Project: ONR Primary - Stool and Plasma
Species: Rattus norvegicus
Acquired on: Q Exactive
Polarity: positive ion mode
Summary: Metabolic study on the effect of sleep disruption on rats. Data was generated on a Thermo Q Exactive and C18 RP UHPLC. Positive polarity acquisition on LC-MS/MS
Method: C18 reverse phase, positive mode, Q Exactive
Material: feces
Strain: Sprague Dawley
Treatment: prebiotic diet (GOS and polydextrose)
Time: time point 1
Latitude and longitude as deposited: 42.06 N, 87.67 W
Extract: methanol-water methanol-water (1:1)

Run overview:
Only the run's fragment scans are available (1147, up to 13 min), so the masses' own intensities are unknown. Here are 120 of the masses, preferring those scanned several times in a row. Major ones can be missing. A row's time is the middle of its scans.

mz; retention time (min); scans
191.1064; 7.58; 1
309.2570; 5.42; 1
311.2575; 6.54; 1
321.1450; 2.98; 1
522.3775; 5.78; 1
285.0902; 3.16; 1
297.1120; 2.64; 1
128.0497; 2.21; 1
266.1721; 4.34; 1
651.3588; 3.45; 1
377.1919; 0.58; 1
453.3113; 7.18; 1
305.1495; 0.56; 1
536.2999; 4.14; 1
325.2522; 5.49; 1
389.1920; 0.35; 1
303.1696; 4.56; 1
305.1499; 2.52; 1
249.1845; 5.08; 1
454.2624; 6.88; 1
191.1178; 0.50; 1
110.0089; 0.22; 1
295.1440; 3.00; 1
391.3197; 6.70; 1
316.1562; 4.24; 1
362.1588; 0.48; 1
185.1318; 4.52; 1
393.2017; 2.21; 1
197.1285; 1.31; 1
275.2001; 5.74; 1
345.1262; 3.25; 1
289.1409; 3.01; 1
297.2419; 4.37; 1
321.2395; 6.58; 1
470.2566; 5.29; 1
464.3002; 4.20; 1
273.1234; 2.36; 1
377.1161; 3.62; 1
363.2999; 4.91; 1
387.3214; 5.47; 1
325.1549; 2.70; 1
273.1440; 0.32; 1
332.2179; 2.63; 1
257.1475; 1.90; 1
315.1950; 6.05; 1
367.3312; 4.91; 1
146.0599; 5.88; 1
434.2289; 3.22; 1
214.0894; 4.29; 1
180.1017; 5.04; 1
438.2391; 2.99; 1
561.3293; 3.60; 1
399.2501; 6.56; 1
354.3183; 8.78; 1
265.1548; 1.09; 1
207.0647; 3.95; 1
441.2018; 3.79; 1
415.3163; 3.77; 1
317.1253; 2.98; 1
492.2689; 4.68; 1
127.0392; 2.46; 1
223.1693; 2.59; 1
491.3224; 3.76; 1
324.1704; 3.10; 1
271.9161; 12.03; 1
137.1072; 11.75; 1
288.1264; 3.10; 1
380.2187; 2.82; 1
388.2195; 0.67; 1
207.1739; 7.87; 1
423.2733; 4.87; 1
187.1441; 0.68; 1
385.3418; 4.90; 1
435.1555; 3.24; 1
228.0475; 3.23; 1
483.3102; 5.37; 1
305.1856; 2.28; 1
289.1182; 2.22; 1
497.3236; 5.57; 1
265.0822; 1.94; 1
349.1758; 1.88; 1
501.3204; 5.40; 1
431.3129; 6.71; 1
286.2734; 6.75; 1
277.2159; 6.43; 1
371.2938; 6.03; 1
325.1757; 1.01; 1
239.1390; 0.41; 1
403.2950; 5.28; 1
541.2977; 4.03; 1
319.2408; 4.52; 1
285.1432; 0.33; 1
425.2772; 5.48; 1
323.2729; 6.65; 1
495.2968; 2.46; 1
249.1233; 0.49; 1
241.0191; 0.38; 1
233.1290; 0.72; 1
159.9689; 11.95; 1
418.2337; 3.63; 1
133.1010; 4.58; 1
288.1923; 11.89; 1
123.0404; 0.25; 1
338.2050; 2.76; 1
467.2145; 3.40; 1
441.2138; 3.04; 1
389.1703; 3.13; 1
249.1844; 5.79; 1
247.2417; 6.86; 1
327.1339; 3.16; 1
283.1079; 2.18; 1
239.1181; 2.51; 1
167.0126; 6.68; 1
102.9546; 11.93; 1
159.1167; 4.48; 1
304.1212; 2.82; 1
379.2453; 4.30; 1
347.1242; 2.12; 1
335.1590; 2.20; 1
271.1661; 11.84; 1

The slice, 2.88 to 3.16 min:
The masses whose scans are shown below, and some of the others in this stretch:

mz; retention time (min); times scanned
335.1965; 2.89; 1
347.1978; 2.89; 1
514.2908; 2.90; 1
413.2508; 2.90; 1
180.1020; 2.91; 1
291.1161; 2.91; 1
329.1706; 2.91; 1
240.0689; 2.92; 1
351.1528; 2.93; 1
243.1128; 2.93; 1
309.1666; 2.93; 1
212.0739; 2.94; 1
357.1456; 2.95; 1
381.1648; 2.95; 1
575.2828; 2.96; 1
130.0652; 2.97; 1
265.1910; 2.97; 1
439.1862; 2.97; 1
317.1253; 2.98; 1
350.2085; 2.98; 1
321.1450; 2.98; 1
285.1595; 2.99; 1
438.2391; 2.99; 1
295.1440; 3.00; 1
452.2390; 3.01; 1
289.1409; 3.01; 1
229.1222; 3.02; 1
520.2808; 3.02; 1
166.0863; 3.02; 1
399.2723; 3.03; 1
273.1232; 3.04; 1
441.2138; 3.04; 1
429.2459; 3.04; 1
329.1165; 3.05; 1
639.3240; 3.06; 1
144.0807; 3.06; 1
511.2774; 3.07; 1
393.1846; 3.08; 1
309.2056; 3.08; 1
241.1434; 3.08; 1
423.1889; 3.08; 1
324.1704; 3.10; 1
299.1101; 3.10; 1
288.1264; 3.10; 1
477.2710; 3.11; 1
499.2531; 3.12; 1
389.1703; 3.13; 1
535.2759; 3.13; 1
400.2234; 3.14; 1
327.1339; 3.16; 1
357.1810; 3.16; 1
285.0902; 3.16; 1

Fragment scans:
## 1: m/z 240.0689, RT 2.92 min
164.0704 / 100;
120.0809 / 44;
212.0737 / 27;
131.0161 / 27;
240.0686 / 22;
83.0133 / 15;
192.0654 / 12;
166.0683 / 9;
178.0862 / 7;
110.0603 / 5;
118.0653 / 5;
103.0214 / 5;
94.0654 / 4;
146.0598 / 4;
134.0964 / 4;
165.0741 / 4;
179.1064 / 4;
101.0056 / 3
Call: Tentative composition C11H14NO3S+.
Fragment ions:
83.0133 C4H3O2+
94.0654 C6H8N+
103.0214 C4H7OS+
110.0603 C6H8NO+
118.0653 C8H8N+
120.0809 C8H10N+
131.0161 C5H7O2S+
134.0964 C9H12N+
146.0598 C9H8NO+ (loss of C2H6O2S)
164.0704 C9H10NO2+ (loss of C2H4OS)
166.0683 C9H12NS+ (loss of C2H2O3)
178.0862 C10H12NO2+ (loss of CH2OS)
192.0654 C10H10NO3+ (loss of CH4S)
212.0737 C10H14NO2S+ (loss of CO)
240.0686 precursor
Candidates for C11H13NO3S [M+H]+, with the chance of each:
CSCCC1C(=O)OCc2ccc(C=O)n21 0.10
none of these 0.90

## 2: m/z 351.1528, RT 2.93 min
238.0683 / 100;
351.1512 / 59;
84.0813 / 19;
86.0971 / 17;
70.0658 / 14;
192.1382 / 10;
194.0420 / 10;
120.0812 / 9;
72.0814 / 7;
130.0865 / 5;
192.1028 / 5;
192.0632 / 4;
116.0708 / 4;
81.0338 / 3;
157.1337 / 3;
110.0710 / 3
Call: Likely formula C15H24N2O6 ([M+Na]+, ion C15H24N2NaO6+). Class: Carboxylic acids and derivatives. This ion alone may not settle the call.
Fragment ions:
70.0658 C4H8N+
72.0814 C4H10N+
84.0813 C5H10N+
86.0971 C5H12N+
120.0812 C8H10N+
130.0865 C6H12NO2+
192.0632 C8H11NNaO3+
192.1028 C11H14NO2+
192.1382 C12H18NO+
194.0420 C7H9NNaO4+
238.0683 C9H13NNaO5+
351.1512 precursor

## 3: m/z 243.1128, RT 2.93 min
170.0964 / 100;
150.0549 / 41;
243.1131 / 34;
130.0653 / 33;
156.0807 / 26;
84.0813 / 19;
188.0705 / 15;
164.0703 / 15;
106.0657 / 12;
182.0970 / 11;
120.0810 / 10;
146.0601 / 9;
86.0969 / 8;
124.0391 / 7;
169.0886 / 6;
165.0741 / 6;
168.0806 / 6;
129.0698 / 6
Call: Tentative composition C14H15N2O2+.
Fragment ions:
84.0813 C5H10N+
106.0657 C7H8N+
120.0810 C8H10N+
124.0391 C6H6NO2+
129.0698 C10H9+
130.0653 C9H8N+
146.0601 C9H8NO+ (loss of C5H7NO)
150.0549 C8H8NO2+ (loss of C6H7N)
156.0807 C11H10N+ (loss of C3H5NO2)
164.0703 C9H10NO2+ (loss of C5H5N)
168.0806 C12H10N+ (loss of C2H5NO2)
170.0964 C12H12N+ (loss of C2H3NO2)
182.0970 C13H12N+ (loss of CH3NO2)
188.0705 C11H10NO2+ (loss of C3H5N)
243.1131 precursor
Candidates for C14H14N2O2 [M+H]+, with the chance of each:
C=CC1NC(C(=O)O)Cc2c1[nH]c1ccccc21 (in silico) 0.13
none of these 0.87

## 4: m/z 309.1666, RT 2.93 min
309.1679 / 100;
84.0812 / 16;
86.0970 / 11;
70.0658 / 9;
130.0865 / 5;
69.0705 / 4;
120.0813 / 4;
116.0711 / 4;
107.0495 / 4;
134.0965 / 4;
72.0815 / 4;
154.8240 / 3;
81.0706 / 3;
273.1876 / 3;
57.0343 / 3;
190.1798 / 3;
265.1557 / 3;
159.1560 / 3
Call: Fragments with one fitting formula: 130.0865 C6H12NO2+, 116.0711 C5H10NO2+, 107.0495 C7H7O+, 86.0970 C5H12N+, 84.0812 C5H10N+, 81.0706 C6H9+, 72.0815 C4H10N+, 70.0658 C4H8N+, 69.0705 C5H9+. Commonly read as 86.0970 (leucine or isoleucine immonium), 84.0812 (lysine or pipecolate immonium), 70.0658 (proline immonium), though other structures fit.

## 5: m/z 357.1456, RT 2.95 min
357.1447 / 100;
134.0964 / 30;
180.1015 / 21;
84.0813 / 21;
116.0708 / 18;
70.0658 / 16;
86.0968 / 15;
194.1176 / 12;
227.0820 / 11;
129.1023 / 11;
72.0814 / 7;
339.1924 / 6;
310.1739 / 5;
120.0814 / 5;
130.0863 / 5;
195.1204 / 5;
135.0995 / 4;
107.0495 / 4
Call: Tentative composition C19H21N2O5+.
Fragment ions:
70.0658 C4H8N+
72.0814 C4H10N+
84.0813 C5H10N+
86.0968 C5H12N+
107.0495 C7H7O+
116.0708 C5H10NO2+
120.0814 C8H10N+
129.1023 C6H13N2O+
130.0863 C6H12NO2+
134.0964 C9H12N+
180.1015 C10H14NO2+
194.1176 C11H16NO2+
227.0820 C13H11N2O2+
357.1447 precursor

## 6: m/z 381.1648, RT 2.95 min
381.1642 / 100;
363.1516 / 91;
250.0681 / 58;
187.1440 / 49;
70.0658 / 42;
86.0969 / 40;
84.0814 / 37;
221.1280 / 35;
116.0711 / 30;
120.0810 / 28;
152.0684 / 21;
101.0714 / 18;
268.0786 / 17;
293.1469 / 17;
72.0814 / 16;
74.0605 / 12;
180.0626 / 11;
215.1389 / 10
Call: Tentative composition C18H25N2O7+. This ion alone may not settle the call.
Fragment ions:
70.0658 C4H8N+
72.0814 C4H10N+
74.0605 C3H8NO+
84.0814 C5H10N+
86.0969 C5H12N+
101.0714 C4H9N2O+
116.0711 C5H10NO2+
120.0810 C8H10N+
187.1440 C9H19N2O2+
215.1389 C10H19N2O3+
221.1280 C12H17N2O2+
381.1642 precursor

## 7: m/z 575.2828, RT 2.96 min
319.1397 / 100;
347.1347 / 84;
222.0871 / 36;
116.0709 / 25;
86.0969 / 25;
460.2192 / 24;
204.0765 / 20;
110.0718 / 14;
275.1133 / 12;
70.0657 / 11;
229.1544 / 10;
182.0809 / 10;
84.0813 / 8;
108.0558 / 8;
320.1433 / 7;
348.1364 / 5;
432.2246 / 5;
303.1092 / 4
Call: Fragments with one fitting formula: 116.0709 C5H10NO2+, 108.0558 C5H6N3+, 86.0969 C5H12N+, 84.0813 C5H10N+, 70.0657 C4H8N+. Commonly read as 86.0969 (leucine or isoleucine immonium), though other structures fit.

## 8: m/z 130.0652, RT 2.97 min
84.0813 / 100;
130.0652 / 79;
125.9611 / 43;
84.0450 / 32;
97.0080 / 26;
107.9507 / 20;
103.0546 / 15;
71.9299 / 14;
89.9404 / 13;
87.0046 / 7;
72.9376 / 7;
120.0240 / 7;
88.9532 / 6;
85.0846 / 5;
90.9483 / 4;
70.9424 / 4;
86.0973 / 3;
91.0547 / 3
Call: Tentative composition C9H8N+. This scan alone may not settle the call. Much of the strong signal is not assigned to this ion.

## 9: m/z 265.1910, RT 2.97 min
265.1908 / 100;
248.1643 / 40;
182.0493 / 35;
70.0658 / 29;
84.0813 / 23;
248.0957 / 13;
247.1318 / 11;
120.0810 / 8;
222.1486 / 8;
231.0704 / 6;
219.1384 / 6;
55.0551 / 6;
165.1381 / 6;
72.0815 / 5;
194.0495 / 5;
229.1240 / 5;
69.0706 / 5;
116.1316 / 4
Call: Composition C15H25N2O2+; not identified further.
Fragment ions:
55.0551 C4H7+
69.0706 C5H9+
70.0658 C4H8N+
72.0815 C4H10N+
84.0813 C5H10N+
120.0810 C8H10N+
165.1381 C10H17N2+
219.1384 C14H19O2+ (loss of CH6N2)
222.1486 C13H20NO2+ (loss of C2H5N)
248.1643 C15H22NO2+ (loss of NH3)
265.1908 precursor

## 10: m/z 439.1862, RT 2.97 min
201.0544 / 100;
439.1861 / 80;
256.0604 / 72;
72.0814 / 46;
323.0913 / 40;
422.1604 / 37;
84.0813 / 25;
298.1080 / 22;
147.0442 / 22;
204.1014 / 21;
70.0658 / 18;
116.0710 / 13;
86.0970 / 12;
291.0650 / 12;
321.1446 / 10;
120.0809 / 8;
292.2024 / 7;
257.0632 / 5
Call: Likely formula C24H26N2O6 ([M+H]+, ion C24H27N2O6+).
Fragment ions:
70.0658 C4H8N+
72.0814 C4H10N+
84.0813 C5H10N+
86.0970 C5H12N+
116.0710 C5H10NO2+
120.0809 C8H10N+
147.0442 C9H7O2+
201.0544 C12H9O3+
204.1014 C12H14NO2+
256.0604 C14H10NO4+
291.0650 C18H11O4+
298.1080 C17H16NO4+
321.1446 C16H21N2O5+
323.0913 C19H15O5+
422.1604 C24H24NO6+ (loss of NH3)
439.1861 precursor

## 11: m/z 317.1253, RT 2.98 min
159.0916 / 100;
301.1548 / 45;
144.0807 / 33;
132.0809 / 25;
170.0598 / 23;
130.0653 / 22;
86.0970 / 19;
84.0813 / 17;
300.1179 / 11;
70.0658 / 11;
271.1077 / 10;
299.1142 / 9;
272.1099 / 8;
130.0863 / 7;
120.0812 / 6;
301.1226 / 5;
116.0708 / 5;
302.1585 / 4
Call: Tentatively 5-(2-phenylbenzimidazol-1-yl)pentanoic acid, O=C(O)CCCCn1c(-c2ccccc2)nc2ccccc21 (C18H18N2O2, [M+Na]+). This ion alone may not settle the call.
Fragment ions:
70.0658 C4H8N+
84.0813 C5H10N+
86.0970 C5H12N+
116.0708 C5H10NO2+
120.0812 C8H10N+
130.0653 C9H8N+
130.0863 C6H12NO2+
132.0809 C9H10N+
144.0807 C10H10N+
159.0916 C10H11N2+
170.0598 C11H8NO+

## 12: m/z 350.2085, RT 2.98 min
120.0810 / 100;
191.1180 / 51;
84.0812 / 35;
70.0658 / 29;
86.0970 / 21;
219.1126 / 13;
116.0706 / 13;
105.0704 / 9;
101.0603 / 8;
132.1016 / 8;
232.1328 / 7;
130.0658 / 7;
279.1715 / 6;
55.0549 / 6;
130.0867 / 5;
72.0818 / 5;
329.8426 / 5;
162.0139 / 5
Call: Likely formula C18H27N3O4 ([M+H]+, ion C18H28N3O4+).
Fragment ions:
55.0549 C4H7+
70.0658 C4H8N+
72.0818 C4H10N+
84.0812 C5H10N+
86.0970 C5H12N+
101.0603 C5H9O2+
105.0704 C8H9+
116.0706 C5H10NO2+
120.0810 C8H10N+
130.0658 C9H8N+
130.0867 C6H12NO2+
132.1016 C6H14NO2+
191.1180 C11H15N2O+
219.1126 C12H15N2O2+
232.1328 C14H18NO2+
279.1715 C15H23N2O3+ (loss of C3H5NO)
Candidates for C18H27N3O4 [M+H]+, with the chance of each:
Ala-Phe-Leu, CC(C)CC(NC(=O)C(Cc1ccccc1)NC(=O)C(C)N)C(=O)O 0.16
Ala-Phe-Ile, CCC(C)C(NC(=O)C(Cc1ccccc1)NC(=O)C(C)N)C(=O)O 0.12
none of these 0.72

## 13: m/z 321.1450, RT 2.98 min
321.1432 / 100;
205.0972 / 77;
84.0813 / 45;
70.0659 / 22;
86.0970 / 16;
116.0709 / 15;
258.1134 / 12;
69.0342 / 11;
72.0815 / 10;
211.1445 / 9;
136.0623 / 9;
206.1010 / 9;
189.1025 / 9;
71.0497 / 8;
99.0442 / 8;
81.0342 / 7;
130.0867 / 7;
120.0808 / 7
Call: Mass differences fit C5H8O4 to 189.1025. Fragments with one fitting formula: 130.0867 C6H12NO2+, 120.0808 C8H10N+, 116.0709 C5H10NO2+, 99.0442 C5H7O2+, 86.0970 C5H12N+, 84.0813 C5H10N+, 81.0342 C5H5O+, 72.0815 C4H10N+, 71.0497 C4H7O+, 69.0342 C4H5O+. Commonly read as 86.0970 (leucine or isoleucine immonium), 84.0813 (lysine or pipecolate immonium), though other structures fit.

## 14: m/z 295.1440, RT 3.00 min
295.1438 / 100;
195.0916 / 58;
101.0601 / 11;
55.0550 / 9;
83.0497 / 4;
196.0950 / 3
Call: Comes out with scan 11, and the two masses fit one molecule, C18H18N2O2, as [M+Na]+ there and [M+H]+ here. Tentatively 5-(2-phenylbenzimidazol-1-yl)pentanoic acid, O=C(O)CCCCn1c(-c2ccccc2)nc2ccccc21 (C18H18N2O2, [M+H]+).
Fragment ions:
55.0550 C4H7+
83.0497 C5H7O+
101.0601 C5H9O2+
195.0916 C13H11N2+
295.1438 precursor
Candidates for C18H18N2O2 [M+H]+, with the chance of each:
5-(2-phenylbenzimidazol-1-yl)pentanoic acid, O=C(O)CCCCn1c(-c2ccccc2)nc2ccccc21 0.62
5-(acridin-9-ylamino)pentanoic acid, O=C(O)CCCCNc1c2ccccc2nc2ccccc12 0.03
none of these 0.35

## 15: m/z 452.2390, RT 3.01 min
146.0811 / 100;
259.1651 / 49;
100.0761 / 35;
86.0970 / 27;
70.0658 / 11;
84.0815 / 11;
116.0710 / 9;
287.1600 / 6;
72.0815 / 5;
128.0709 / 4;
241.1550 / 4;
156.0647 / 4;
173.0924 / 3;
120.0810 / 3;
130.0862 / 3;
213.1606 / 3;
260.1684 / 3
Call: Likely formula C22H33N3O7 ([M+H]+, ion C22H34N3O7+). Class: Carboxylic acids and derivatives.
Fragment ions:
70.0658 C4H8N+
72.0815 C4H10N+
84.0815 C5H10N+
86.0970 C5H12N+
100.0761 C5H10NO+
116.0710 C5H10NO2+
128.0709 C6H10NO2+
146.0811 C6H12NO3+
259.1651 C12H23N2O4+
287.1600 C13H23N2O5+

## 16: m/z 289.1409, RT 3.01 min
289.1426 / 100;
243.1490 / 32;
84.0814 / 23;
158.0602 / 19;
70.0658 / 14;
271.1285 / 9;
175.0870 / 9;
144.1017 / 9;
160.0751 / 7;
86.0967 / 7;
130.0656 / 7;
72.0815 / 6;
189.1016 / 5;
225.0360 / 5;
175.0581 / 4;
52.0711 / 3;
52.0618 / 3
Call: Fragments with one fitting formula: 130.0656 C9H8N+, 86.0967 C5H12N+, 84.0814 C5H10N+, 72.0815 C4H10N+, 70.0658 C4H8N+. Commonly read as 130.0656 (indole methylene), 86.0967 (leucine or isoleucine immonium), 84.0814 (lysine or pipecolate immonium), though other structures fit.

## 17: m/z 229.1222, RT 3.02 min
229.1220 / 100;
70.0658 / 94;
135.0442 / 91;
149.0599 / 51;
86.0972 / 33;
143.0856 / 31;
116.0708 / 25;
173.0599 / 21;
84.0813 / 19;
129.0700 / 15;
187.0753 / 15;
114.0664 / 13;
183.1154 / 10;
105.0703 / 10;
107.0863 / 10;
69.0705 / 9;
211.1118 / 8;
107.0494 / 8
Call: Mass differences fit C3H6 to 187.0753, C4H8 to 173.0599. Fragments with one fitting formula: 143.0856 C11H11+, 129.0700 C10H9+, 107.0863 C8H11+, 107.0494 C7H7O+, 105.0703 C8H9+, 86.0972 C5H12N+, 84.0813 C5H10N+, 70.0658 C4H8N+, 69.0705 C5H9+. Commonly read as 86.0972 (leucine or isoleucine immonium), 84.0813 (lysine or pipecolate immonium), 70.0658 (proline immonium), though other structures fit.

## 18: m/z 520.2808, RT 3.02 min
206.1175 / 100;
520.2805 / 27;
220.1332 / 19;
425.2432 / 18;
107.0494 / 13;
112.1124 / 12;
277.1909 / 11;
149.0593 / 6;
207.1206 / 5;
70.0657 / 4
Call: Likely formula C22H41N5O7S ([M+H]+, ion C22H42N5O7S+). Class: Polypeptides. This scan alone may not settle the call.
Fragment ions:
107.0494 C7H7O+
112.1124 C7H14N+
149.0593 C9H9O2+
206.1175 C12H16NO2+
220.1332 C13H18NO2+
277.1909 C16H25N2O2+
425.2432 C17H37N4O6S+ (loss of C5H5NO)
520.2805 precursor

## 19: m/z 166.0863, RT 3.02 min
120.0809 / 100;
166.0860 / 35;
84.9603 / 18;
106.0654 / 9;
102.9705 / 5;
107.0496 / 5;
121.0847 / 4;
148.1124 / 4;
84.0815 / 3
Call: Level 3: C9H11NO2 | [M+H]+ | Phenylalanine or isomer | NC(Cc1ccccc1)C(=O)O. Belongs to Organic acids and derivatives / Carboxylic acids and derivatives.
Fragment ions:
107.0496 C7H7O+ (loss of C2H5NO)
120.0809 C8H10N+ (loss of CH2O2)
166.0860 precursor

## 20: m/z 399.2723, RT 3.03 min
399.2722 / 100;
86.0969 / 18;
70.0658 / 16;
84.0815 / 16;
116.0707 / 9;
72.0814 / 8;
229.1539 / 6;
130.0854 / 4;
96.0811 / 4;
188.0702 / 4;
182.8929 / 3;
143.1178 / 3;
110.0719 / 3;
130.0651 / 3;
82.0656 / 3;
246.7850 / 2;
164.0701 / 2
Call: Fragments with one fitting formula: 143.1178 C7H15N2O+, 130.0651 C9H8N+, 116.0707 C5H10NO2+, 96.0811 C6H10N+, 86.0969 C5H12N+, 84.0815 C5H10N+, 82.0656 C5H8N+, 72.0814 C4H10N+, 70.0658 C4H8N+. Commonly read as 86.0969 (leucine or isoleucine immonium), 84.0815 (lysine or pipecolate immonium), 70.0658 (proline immonium), though other structures fit.

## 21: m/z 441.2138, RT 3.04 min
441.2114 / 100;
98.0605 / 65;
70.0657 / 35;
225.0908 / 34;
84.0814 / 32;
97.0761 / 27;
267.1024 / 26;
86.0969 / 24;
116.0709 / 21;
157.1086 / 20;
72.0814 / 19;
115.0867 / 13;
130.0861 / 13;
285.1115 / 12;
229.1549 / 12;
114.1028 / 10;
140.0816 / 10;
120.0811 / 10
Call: Likely formula C23H28N4O5 ([M+H]+, ion C23H29N4O5+).
Fragment ions:
70.0657 C4H8N+
72.0814 C4H10N+
84.0814 C5H10N+
86.0969 C5H12N+
97.0761 C5H9N2+
98.0605 C5H8NO+
114.1028 C5H12N3+
115.0867 C5H11N2O+
116.0709 C5H10NO2+
120.0811 C8H10N+
130.0861 C6H12NO2+
140.0816 C6H10N3O+
157.1086 C6H13N4O+
225.0908 C15H13O2+
229.1549 C11H21N2O3+
267.1024 C17H15O3+
441.2114 precursor
Candidates for C23H28N4O5 [M+H]+, with the chance of each:
N=C(N)NCCCCNC(=O)C1c2cc(CCC(=O)O)ccc2OC1c1ccc(O)cc1 (in silico) 0.13
N=C(N)NCCCCNC(=O)C1C(c2ccc(O)cc2)C(C(=O)O)C1c1ccc(O)cc1 (in silico) 0.03
none of these 0.84

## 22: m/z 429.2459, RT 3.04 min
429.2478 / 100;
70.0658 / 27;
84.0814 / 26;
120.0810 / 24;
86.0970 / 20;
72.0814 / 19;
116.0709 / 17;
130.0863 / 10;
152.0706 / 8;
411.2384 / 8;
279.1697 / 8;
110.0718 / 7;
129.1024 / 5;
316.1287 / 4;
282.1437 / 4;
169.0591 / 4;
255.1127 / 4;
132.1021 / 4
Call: Fragments with one fitting formula: 152.0706 C8H10NO2+, 132.1021 C6H14NO2+, 130.0863 C6H12NO2+, 129.1024 C6H13N2O+, 120.0810 C8H10N+, 116.0709 C5H10NO2+, 110.0718 C5H8N3+, 86.0970 C5H12N+, 84.0814 C5H10N+, 72.0814 C4H10N+, 70.0658 C4H8N+. Commonly read as 120.0810 (phenylalanine immonium), 110.0718 (histidine immonium), 86.0970 (leucine or isoleucine immonium), though other structures fit.

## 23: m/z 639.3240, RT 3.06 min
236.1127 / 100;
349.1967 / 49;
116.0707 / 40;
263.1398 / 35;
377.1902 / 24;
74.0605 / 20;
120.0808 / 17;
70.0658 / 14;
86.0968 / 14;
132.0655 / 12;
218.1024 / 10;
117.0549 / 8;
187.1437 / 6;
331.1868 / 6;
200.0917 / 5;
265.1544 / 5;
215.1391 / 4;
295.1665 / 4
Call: Likely formula C30H46N4O11 ([M+H]+, ion C30H47N4O11+). Class: Carboxylic acids and derivatives.
Fragment ions:
70.0658 C4H8N+
74.0605 C3H8NO+
86.0968 C5H12N+
116.0707 C5H10NO2+
117.0549 C5H9O3+
120.0808 C8H10N+
132.0655 C5H10NO3+
187.1437 C9H19N2O2+
200.0917 C9H14NO4+
215.1391 C10H19N2O3+
218.1024 C9H16NO5+
236.1127 C9H18NO6+
263.1398 C14H19N2O3+
265.1544 C14H21N2O3+
331.1868 C15H27N2O6+
Candidates for C30H46N4O11 [M+H]+, with the chance of each:
CC(C)CC(NC(=O)C(NCC(=O)C(O)C(O)C(O)CO)C(C)O)C(=O)NC(Cc1ccccc1)C(=O)N1CCCC1C(=O)O (in silico) 0.07
CCC(C)C(NC(=O)C(NCC(=O)C(O)C(O)C(O)CO)C(C)O)C(=O)NC(Cc1ccccc1)C(=O)N1CCCC1C(=O)O (in silico) 0.07
none of these 0.86

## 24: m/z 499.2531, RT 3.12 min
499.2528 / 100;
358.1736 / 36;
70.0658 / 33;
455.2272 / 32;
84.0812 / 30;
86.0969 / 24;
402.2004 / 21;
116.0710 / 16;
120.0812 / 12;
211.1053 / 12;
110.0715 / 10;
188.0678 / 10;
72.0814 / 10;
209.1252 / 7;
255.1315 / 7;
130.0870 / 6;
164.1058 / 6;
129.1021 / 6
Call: Likely formula C24H36N4O6 ([M+Na]+, ion C24H36N4NaO6+).
Fragment ions:
70.0658 C4H8N+
72.0814 C4H10N+
84.0812 C5H10N+
86.0969 C5H12N+
110.0715 C5H8N3+
116.0710 C5H10NO2+
120.0812 C8H10N+
129.1021 C6H13N2O+
130.0870 C6H12NO2+
164.1058 C8H12N4+•
209.1252 C6H17N4O4+
211.1053 C8H16N2NaO3+
255.1315 C10H20N2NaO4+
358.1736 C17H25N3NaO4+
402.2004 C19H29N3NaO5+ (loss of C5H7NO)
455.2272 C22H32N4NaO5+ (loss of C2H4O)
499.2528 precursor
Candidates for C24H36N4O6 [M+Na]+, with the chance of each:
CCC(C)C(N)C(=O)NC(C(=O)NC(Cc1ccccc1)C(=O)N1CCCC1C(=O)O)C(C)O (in silico) 0.10
CCC(C)C(NC(=O)C(N)C(C)O)C(=O)NC(Cc1ccccc1)C(=O)N1CCCC1C(=O)O (in silico) 0.04
none of these 0.86

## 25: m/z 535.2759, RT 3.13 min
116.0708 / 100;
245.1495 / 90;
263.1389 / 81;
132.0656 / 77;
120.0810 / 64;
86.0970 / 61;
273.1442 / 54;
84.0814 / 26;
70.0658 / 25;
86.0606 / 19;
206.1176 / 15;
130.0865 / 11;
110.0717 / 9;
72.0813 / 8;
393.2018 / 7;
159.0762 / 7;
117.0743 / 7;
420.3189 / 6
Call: Likely formula C26H38N4O8 ([M+H]+, ion C26H39N4O8+).
Fragment ions:
70.0658 C4H8N+
72.0813 C4H10N+
84.0814 C5H10N+
86.0606 C4H8NO+
86.0970 C5H12N+
110.0717 C5H8N3+
116.0708 C5H10NO2+
120.0810 C8H10N+
130.0865 C6H12NO2+
132.0656 C5H10NO3+
159.0762 C6H11N2O3+
206.1176 C12H16NO2+
245.1495 C11H21N2O4+
263.1389 C14H19N2O3+
273.1442 C12H21N2O5+
393.2018 C20H29N2O6+

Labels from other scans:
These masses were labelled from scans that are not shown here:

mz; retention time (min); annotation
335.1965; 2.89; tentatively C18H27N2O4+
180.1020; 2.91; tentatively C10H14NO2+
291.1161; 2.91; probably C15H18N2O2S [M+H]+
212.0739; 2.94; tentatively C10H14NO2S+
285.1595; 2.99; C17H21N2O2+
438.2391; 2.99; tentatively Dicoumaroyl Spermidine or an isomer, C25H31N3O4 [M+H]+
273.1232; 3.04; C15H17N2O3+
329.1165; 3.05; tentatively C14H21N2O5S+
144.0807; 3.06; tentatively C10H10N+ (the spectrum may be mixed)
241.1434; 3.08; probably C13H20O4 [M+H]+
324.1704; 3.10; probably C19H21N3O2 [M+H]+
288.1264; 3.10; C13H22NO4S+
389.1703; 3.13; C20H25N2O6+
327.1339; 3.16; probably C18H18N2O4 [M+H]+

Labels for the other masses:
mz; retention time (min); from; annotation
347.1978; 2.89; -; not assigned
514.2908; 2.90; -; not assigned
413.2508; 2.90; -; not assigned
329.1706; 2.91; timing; probably [M+H]+ of the molecule that gives 351.1528 (C15H24N2O6)
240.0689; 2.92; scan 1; tentatively C11H14NO3S+
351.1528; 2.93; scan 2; probably C15H24N2O6 [M+Na]+
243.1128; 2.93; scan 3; tentatively C14H15N2O2+
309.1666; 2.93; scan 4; not assigned
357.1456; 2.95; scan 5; tentatively C19H21N2O5+
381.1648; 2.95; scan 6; tentatively C18H25N2O7+
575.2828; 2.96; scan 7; not assigned
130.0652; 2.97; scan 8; tentatively C9H8N+ (the spectrum may be mixed)
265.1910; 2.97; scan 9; C15H25N2O2+
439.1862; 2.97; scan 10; probably C24H26N2O6 [M+H]+
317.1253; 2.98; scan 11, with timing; probably [M+Na]+ of the molecule that gives 295.1440 (tentatively 5-(2-phenylbenzimidazol-1-yl)pentanoic acid)
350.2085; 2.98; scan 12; probably C18H27N3O4 [M+H]+
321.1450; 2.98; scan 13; not assigned
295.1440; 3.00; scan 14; tentatively 5-(2-phenylbenzimidazol-1-yl)pentanoic acid, C18H18N2O2 [M+H]+
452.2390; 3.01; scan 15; probably C22H33N3O7 [M+H]+
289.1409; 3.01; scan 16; not assigned
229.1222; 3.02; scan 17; not assigned
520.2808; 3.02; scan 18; probably C22H41N5O7S [M+H]+
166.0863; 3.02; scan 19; tentatively Phenylalanine or an isomer, C9H11NO2 [M+H]+
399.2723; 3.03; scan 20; not assigned
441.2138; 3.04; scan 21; probably C23H28N4O5 [M+H]+
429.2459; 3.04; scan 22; not assigned
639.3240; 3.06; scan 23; probably C30H46N4O11 [M+H]+
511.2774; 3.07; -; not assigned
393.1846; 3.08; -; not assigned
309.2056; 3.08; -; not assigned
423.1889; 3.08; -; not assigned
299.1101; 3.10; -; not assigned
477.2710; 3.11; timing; probably [M+H]+ of the molecule that gives 499.2531 (C24H36N4O6)
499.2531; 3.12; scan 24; probably C24H36N4O6 [M+Na]+
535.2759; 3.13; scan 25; probably C26H38N4O8 [M+H]+
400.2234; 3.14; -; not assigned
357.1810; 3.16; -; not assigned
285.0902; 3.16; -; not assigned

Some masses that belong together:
- At 2.93 min, 2 masses probably come from one molecule, C15H24N2O6: 351.1528 [M+Na]+ and 329.1706 [M+H]+.
- At 3.00 min, 2 masses probably come from one molecule, tentatively 5-(2-phenylbenzimidazol-1-yl)pentanoic acid (C18H18N2O2): 295.1440 [M+H]+ and 317.1253 [M+Na]+.
- At 3.12 min, 2 masses probably come from one molecule, C24H36N4O6: 499.2531 [M+Na]+ and 477.2710 [M+H]+.